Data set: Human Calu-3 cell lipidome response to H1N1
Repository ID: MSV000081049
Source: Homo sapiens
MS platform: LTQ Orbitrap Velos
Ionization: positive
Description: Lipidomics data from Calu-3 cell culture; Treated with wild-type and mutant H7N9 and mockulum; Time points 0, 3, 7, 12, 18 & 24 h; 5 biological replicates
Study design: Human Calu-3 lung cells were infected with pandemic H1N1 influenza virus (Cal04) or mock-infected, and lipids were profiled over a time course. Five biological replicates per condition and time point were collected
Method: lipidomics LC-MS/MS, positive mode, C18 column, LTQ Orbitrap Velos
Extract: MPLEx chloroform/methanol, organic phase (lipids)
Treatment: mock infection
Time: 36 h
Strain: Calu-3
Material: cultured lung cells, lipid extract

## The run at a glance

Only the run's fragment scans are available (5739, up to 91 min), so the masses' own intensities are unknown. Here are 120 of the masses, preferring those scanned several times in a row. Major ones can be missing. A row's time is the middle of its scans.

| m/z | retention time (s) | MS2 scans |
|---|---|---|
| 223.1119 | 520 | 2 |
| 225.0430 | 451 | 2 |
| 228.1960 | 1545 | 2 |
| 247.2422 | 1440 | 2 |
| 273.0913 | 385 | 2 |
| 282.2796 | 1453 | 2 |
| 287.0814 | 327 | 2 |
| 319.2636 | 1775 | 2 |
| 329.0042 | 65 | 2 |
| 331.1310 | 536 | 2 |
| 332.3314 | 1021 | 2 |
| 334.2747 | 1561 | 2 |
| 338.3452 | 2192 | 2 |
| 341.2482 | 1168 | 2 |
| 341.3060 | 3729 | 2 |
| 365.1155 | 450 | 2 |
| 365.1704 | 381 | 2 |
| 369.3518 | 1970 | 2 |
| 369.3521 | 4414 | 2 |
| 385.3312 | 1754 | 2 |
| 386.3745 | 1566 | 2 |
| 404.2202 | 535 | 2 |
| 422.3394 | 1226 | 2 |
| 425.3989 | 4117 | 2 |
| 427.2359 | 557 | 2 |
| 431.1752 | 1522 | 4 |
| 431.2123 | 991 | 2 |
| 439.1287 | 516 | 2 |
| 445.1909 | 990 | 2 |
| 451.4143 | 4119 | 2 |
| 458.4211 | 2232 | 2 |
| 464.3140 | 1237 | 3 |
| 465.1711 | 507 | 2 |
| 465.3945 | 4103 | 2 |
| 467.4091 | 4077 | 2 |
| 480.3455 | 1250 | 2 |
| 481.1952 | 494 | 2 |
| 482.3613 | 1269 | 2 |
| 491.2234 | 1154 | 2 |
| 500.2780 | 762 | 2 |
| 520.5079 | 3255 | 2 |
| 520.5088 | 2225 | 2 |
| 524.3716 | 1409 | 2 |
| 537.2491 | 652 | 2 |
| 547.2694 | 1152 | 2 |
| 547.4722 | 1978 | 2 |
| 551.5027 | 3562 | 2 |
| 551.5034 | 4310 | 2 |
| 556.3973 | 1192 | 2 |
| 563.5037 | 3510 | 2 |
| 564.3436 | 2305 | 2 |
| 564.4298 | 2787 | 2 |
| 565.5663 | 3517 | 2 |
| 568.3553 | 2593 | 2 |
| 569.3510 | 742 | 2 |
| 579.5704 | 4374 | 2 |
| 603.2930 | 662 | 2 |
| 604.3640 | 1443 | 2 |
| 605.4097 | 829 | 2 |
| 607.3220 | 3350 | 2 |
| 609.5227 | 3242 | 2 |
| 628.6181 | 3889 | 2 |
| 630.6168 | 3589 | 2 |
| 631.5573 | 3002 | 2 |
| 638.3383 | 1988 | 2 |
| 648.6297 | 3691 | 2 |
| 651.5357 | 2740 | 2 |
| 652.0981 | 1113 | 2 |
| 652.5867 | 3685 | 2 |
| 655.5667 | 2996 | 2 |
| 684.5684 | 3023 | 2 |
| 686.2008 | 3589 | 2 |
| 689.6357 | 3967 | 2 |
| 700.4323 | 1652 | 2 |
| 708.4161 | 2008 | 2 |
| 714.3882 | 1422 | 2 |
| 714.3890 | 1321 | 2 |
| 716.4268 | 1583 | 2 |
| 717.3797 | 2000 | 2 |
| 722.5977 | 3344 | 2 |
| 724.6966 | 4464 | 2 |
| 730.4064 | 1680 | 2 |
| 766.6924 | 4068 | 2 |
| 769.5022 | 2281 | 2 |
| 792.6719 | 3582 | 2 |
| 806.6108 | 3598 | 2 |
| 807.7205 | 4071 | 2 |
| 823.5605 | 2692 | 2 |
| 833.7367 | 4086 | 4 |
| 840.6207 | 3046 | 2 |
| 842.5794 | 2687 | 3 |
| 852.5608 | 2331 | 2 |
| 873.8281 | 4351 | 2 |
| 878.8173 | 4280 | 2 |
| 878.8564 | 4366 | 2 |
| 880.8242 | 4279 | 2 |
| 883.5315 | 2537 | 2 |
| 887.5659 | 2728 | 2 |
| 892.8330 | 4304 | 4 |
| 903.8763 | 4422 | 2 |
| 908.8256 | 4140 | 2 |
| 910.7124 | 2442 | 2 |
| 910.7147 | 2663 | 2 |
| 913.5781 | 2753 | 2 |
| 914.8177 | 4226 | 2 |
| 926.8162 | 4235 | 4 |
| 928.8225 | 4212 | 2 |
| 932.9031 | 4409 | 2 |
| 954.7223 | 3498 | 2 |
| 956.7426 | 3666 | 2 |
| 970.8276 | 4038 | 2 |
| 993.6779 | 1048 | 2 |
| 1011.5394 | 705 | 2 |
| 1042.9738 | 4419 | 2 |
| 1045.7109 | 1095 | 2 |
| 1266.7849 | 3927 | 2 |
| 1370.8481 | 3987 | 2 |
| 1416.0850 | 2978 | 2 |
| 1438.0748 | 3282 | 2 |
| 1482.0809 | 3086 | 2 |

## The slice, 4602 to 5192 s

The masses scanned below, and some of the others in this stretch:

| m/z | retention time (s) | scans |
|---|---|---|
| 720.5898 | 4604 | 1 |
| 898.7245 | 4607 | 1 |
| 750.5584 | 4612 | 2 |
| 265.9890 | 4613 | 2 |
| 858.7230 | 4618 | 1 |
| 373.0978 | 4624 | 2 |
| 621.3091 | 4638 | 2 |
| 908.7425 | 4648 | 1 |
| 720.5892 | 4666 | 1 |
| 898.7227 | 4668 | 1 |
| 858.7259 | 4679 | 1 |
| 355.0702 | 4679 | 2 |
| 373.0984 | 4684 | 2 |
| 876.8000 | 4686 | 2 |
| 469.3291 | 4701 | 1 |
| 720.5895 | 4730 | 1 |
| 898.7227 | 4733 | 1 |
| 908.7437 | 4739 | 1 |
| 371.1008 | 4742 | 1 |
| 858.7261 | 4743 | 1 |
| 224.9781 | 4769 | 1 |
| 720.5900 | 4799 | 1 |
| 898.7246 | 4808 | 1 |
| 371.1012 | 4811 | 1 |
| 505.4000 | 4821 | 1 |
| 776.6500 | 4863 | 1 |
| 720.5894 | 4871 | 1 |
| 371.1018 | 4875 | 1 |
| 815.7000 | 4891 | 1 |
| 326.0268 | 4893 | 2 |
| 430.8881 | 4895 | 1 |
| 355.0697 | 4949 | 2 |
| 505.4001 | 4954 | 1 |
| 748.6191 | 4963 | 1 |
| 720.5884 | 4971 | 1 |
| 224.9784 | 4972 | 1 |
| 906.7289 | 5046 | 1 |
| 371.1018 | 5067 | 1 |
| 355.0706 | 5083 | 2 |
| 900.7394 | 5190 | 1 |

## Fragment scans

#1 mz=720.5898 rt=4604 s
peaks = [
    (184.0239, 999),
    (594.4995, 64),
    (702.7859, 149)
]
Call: Tentative composition C40H83NO7P+. This scan alone may not settle the call.

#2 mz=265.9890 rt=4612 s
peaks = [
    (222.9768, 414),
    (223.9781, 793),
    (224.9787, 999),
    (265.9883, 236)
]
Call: Reads as inorganic or metal-containing ion. Confidence 0.80.

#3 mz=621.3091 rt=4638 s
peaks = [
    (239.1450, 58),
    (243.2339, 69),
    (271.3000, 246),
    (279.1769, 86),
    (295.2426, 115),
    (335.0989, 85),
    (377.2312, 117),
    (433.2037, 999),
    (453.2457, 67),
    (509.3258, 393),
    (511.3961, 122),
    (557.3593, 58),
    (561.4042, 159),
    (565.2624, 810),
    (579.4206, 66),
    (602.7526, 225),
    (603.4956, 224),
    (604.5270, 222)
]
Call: Composition C33H51O7P2+; not identified further. This scan alone may not settle the call.

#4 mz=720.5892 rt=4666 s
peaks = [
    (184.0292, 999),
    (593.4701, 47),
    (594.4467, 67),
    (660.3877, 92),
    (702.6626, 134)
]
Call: Tentative composition C40H83NO7P+. Confidence 0.52.
Peak formulas, by exact mass: 184.0292: C8H9O3P+•

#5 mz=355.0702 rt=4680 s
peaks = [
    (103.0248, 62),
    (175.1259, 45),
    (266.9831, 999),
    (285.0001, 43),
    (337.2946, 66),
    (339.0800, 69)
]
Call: Reads as siloxane background ion. This scan alone may not settle the call. Confidence 0.93.

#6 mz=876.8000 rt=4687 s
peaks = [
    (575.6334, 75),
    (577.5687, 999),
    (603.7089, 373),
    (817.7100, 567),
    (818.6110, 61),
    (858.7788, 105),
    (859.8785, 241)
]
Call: Composition C55H106NO6+; not identified further. This scan alone may not settle the call.

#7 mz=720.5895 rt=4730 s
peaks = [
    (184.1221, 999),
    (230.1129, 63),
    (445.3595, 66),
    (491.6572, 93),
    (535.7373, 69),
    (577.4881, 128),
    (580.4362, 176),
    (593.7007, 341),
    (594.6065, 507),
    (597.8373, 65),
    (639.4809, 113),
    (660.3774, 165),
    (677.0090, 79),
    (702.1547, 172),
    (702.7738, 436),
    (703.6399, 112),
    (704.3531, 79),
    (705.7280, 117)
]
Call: Tentative composition C40H83NO7P+. This scan alone may not settle the call.

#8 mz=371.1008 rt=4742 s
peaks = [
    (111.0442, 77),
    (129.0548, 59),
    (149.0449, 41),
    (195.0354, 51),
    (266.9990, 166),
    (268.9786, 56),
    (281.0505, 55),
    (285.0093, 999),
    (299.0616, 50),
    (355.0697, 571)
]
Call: Fragments with one fitting formula: 129.0548 C6H9O3+, 111.0442 C6H7O2+. Formula: undetermined. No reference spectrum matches.

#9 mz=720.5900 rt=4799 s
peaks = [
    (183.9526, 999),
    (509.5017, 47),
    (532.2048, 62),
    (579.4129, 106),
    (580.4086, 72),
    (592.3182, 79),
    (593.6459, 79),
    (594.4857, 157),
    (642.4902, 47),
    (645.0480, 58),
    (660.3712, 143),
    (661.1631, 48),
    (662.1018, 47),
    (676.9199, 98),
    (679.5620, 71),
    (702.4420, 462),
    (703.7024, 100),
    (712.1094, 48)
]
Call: Tentative composition C40H83NO7P+.

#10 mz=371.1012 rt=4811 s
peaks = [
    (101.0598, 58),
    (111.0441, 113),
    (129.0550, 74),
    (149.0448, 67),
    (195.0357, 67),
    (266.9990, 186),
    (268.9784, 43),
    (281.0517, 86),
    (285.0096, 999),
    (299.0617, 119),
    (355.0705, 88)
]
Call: Fragments with one fitting formula: 129.0550 C6H9O3+, 111.0441 C6H7O2+, 101.0598 C5H9O2+. Formula: undetermined. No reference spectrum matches.

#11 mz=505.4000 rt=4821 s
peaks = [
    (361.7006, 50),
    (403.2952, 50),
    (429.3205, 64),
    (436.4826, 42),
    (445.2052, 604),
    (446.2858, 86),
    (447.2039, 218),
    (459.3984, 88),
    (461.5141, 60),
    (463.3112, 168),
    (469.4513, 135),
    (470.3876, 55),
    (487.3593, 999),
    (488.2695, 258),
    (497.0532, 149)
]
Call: Tentative composition C30H53N2O4+. This scan alone may not settle the call. Some main peaks are unassigned, so the spectrum may be mixed.

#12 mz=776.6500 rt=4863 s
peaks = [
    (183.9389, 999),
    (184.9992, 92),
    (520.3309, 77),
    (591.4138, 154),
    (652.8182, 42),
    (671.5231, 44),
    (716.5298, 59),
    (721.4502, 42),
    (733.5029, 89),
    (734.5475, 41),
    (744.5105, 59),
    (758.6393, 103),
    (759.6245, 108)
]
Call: Losses from the precursor: NH3 to 759.6245, H2O to 758.6393. Formula: undetermined. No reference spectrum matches.

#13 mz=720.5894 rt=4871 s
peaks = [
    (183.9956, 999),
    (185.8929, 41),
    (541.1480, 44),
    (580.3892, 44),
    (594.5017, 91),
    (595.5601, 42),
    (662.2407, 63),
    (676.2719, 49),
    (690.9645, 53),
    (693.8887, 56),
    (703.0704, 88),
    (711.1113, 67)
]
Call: Tentative composition C40H83NO7P+.

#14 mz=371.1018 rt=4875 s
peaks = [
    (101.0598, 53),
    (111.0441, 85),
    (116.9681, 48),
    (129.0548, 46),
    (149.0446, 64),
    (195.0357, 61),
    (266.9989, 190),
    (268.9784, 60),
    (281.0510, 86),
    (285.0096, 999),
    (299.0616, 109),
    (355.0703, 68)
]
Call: Fragments with one fitting formula: 149.0446 C5H9O5+, 111.0441 C6H7O2+, 101.0598 C5H9O2+. Formula: undetermined. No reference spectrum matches.

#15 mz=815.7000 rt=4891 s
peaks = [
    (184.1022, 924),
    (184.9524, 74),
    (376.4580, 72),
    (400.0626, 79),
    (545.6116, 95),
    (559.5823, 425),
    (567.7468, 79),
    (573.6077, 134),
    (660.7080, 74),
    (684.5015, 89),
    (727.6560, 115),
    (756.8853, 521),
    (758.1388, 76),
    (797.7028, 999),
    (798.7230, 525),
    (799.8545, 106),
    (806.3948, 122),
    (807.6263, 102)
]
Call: Tentative composition C47H96N2O6P+.

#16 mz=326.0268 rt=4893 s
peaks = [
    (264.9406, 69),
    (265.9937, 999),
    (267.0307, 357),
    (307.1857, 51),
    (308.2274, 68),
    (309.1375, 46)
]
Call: Reads as inorganic or metal-containing ion. This scan alone may not settle the call. Confidence 0.78.

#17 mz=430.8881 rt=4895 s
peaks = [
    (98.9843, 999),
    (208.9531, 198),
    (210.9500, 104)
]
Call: Reads as inorganic or metal-containing ion. Confidence 0.80.

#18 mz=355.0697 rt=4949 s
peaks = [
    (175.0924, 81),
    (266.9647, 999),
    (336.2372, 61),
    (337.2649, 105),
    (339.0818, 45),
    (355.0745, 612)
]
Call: Reads as siloxane background ion. This scan alone may not settle the call. Confidence 0.93.

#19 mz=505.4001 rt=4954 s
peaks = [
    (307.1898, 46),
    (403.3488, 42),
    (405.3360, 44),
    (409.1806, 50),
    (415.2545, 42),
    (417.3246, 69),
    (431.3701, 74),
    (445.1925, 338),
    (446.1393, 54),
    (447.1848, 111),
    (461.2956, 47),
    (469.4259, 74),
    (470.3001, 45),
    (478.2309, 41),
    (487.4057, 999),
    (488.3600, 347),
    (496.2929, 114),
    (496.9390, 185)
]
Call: Tentative composition C30H53N2O4+. This scan alone may not settle the call.

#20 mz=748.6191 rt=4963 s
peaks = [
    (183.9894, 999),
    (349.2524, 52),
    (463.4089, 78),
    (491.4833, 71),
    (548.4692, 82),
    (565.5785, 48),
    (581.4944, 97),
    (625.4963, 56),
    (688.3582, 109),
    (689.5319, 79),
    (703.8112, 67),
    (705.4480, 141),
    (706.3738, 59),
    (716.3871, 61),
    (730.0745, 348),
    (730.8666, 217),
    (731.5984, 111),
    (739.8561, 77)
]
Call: Tentative composition C42H87NO7P+. This scan alone may not settle the call.

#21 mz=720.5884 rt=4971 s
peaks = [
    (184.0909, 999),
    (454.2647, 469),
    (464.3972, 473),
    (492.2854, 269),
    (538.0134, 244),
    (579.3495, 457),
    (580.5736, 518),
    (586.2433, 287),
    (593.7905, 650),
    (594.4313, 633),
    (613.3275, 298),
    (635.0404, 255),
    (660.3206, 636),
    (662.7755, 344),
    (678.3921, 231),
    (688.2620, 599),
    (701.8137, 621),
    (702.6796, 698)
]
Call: Tentative composition C40H83NO7P+. This scan alone may not settle the call.

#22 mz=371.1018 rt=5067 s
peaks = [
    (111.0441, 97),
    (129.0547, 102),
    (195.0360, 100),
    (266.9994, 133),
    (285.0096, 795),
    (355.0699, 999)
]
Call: Fragments with one fitting formula: 129.0547 C6H9O3+, 111.0441 C6H7O2+. Formula: undetermined. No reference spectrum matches.

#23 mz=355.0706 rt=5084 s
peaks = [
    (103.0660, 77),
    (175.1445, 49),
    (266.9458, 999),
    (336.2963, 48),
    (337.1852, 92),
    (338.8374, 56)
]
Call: Reads as siloxane background ion. This scan alone may not settle the call. Confidence 0.93.

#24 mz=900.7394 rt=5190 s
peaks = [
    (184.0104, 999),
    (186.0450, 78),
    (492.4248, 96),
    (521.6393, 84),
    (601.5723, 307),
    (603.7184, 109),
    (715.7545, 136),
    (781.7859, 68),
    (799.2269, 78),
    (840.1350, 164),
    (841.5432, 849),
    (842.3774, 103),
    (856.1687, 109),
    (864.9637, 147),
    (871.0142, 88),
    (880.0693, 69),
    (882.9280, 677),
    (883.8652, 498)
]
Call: Tentative composition C52H103NO8P+. This scan alone may not settle the call.

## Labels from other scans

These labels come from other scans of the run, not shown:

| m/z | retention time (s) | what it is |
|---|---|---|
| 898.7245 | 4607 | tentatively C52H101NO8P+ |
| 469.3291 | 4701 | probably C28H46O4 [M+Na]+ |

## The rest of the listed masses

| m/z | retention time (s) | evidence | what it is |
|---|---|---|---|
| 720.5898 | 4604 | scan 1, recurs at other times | tentatively C40H83NO7P+ (perhaps background, or a peak's tail) |
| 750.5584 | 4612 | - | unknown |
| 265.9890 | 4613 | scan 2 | probably an inorganic or metal-containing ion |
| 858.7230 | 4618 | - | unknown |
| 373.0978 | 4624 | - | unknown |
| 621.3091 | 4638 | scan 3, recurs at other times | probably C33H51O7P2+ (perhaps background, or a peak's tail) |
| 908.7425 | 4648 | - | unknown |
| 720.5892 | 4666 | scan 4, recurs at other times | tentatively C40H83NO7P+ (perhaps background, or a peak's tail) |
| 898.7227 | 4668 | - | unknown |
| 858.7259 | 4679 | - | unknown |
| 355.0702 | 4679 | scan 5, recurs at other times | probably a siloxane background ion (perhaps background, or a peak's tail) |
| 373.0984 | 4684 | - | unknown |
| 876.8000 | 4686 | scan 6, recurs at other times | probably C55H106NO6+ (perhaps background, or a peak's tail) |
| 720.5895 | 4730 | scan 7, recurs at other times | tentatively C40H83NO7P+ (perhaps background, or a peak's tail) |
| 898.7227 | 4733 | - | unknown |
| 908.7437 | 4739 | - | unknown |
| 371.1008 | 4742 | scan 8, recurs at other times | unknown (perhaps background, or a peak's tail) |
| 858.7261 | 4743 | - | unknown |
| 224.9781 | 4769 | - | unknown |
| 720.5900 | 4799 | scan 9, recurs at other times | tentatively C40H83NO7P+ (perhaps background, or a peak's tail) |
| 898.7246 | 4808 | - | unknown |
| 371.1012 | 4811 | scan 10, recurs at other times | unknown (perhaps background, or a peak's tail) |
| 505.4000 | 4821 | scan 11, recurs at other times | tentatively C30H53N2O4+ (the spectrum may be mixed) (perhaps background, or a peak's tail) |
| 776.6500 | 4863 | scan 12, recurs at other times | unknown (perhaps background, or a peak's tail) |
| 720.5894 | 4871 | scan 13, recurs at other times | tentatively C40H83NO7P+ (perhaps background, or a peak's tail) |
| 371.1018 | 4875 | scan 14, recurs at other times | unknown (perhaps background, or a peak's tail) |
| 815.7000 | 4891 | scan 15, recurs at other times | tentatively C47H96N2O6P+ (perhaps background, or a peak's tail) |
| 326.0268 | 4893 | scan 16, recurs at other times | probably an inorganic or metal-containing ion (perhaps background, or a peak's tail) |
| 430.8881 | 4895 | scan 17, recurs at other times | probably an inorganic or metal-containing ion (perhaps background, or a peak's tail) |
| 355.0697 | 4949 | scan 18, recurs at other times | probably a siloxane background ion (perhaps background, or a peak's tail) |
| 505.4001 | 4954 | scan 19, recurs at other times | tentatively C30H53N2O4+ (perhaps background, or a peak's tail) |
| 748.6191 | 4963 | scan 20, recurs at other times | tentatively C42H87NO7P+ (perhaps background, or a peak's tail) |
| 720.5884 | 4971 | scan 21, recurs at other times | tentatively C40H83NO7P+ (perhaps background, or a peak's tail) |
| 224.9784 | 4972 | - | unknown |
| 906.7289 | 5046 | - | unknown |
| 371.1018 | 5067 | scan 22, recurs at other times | unknown (perhaps background, or a peak's tail) |
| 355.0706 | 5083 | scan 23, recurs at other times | probably a siloxane background ion (perhaps background, or a peak's tail) |
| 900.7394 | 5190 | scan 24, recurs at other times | tentatively C52H103NO8P+ (perhaps background, or a peak's tail) |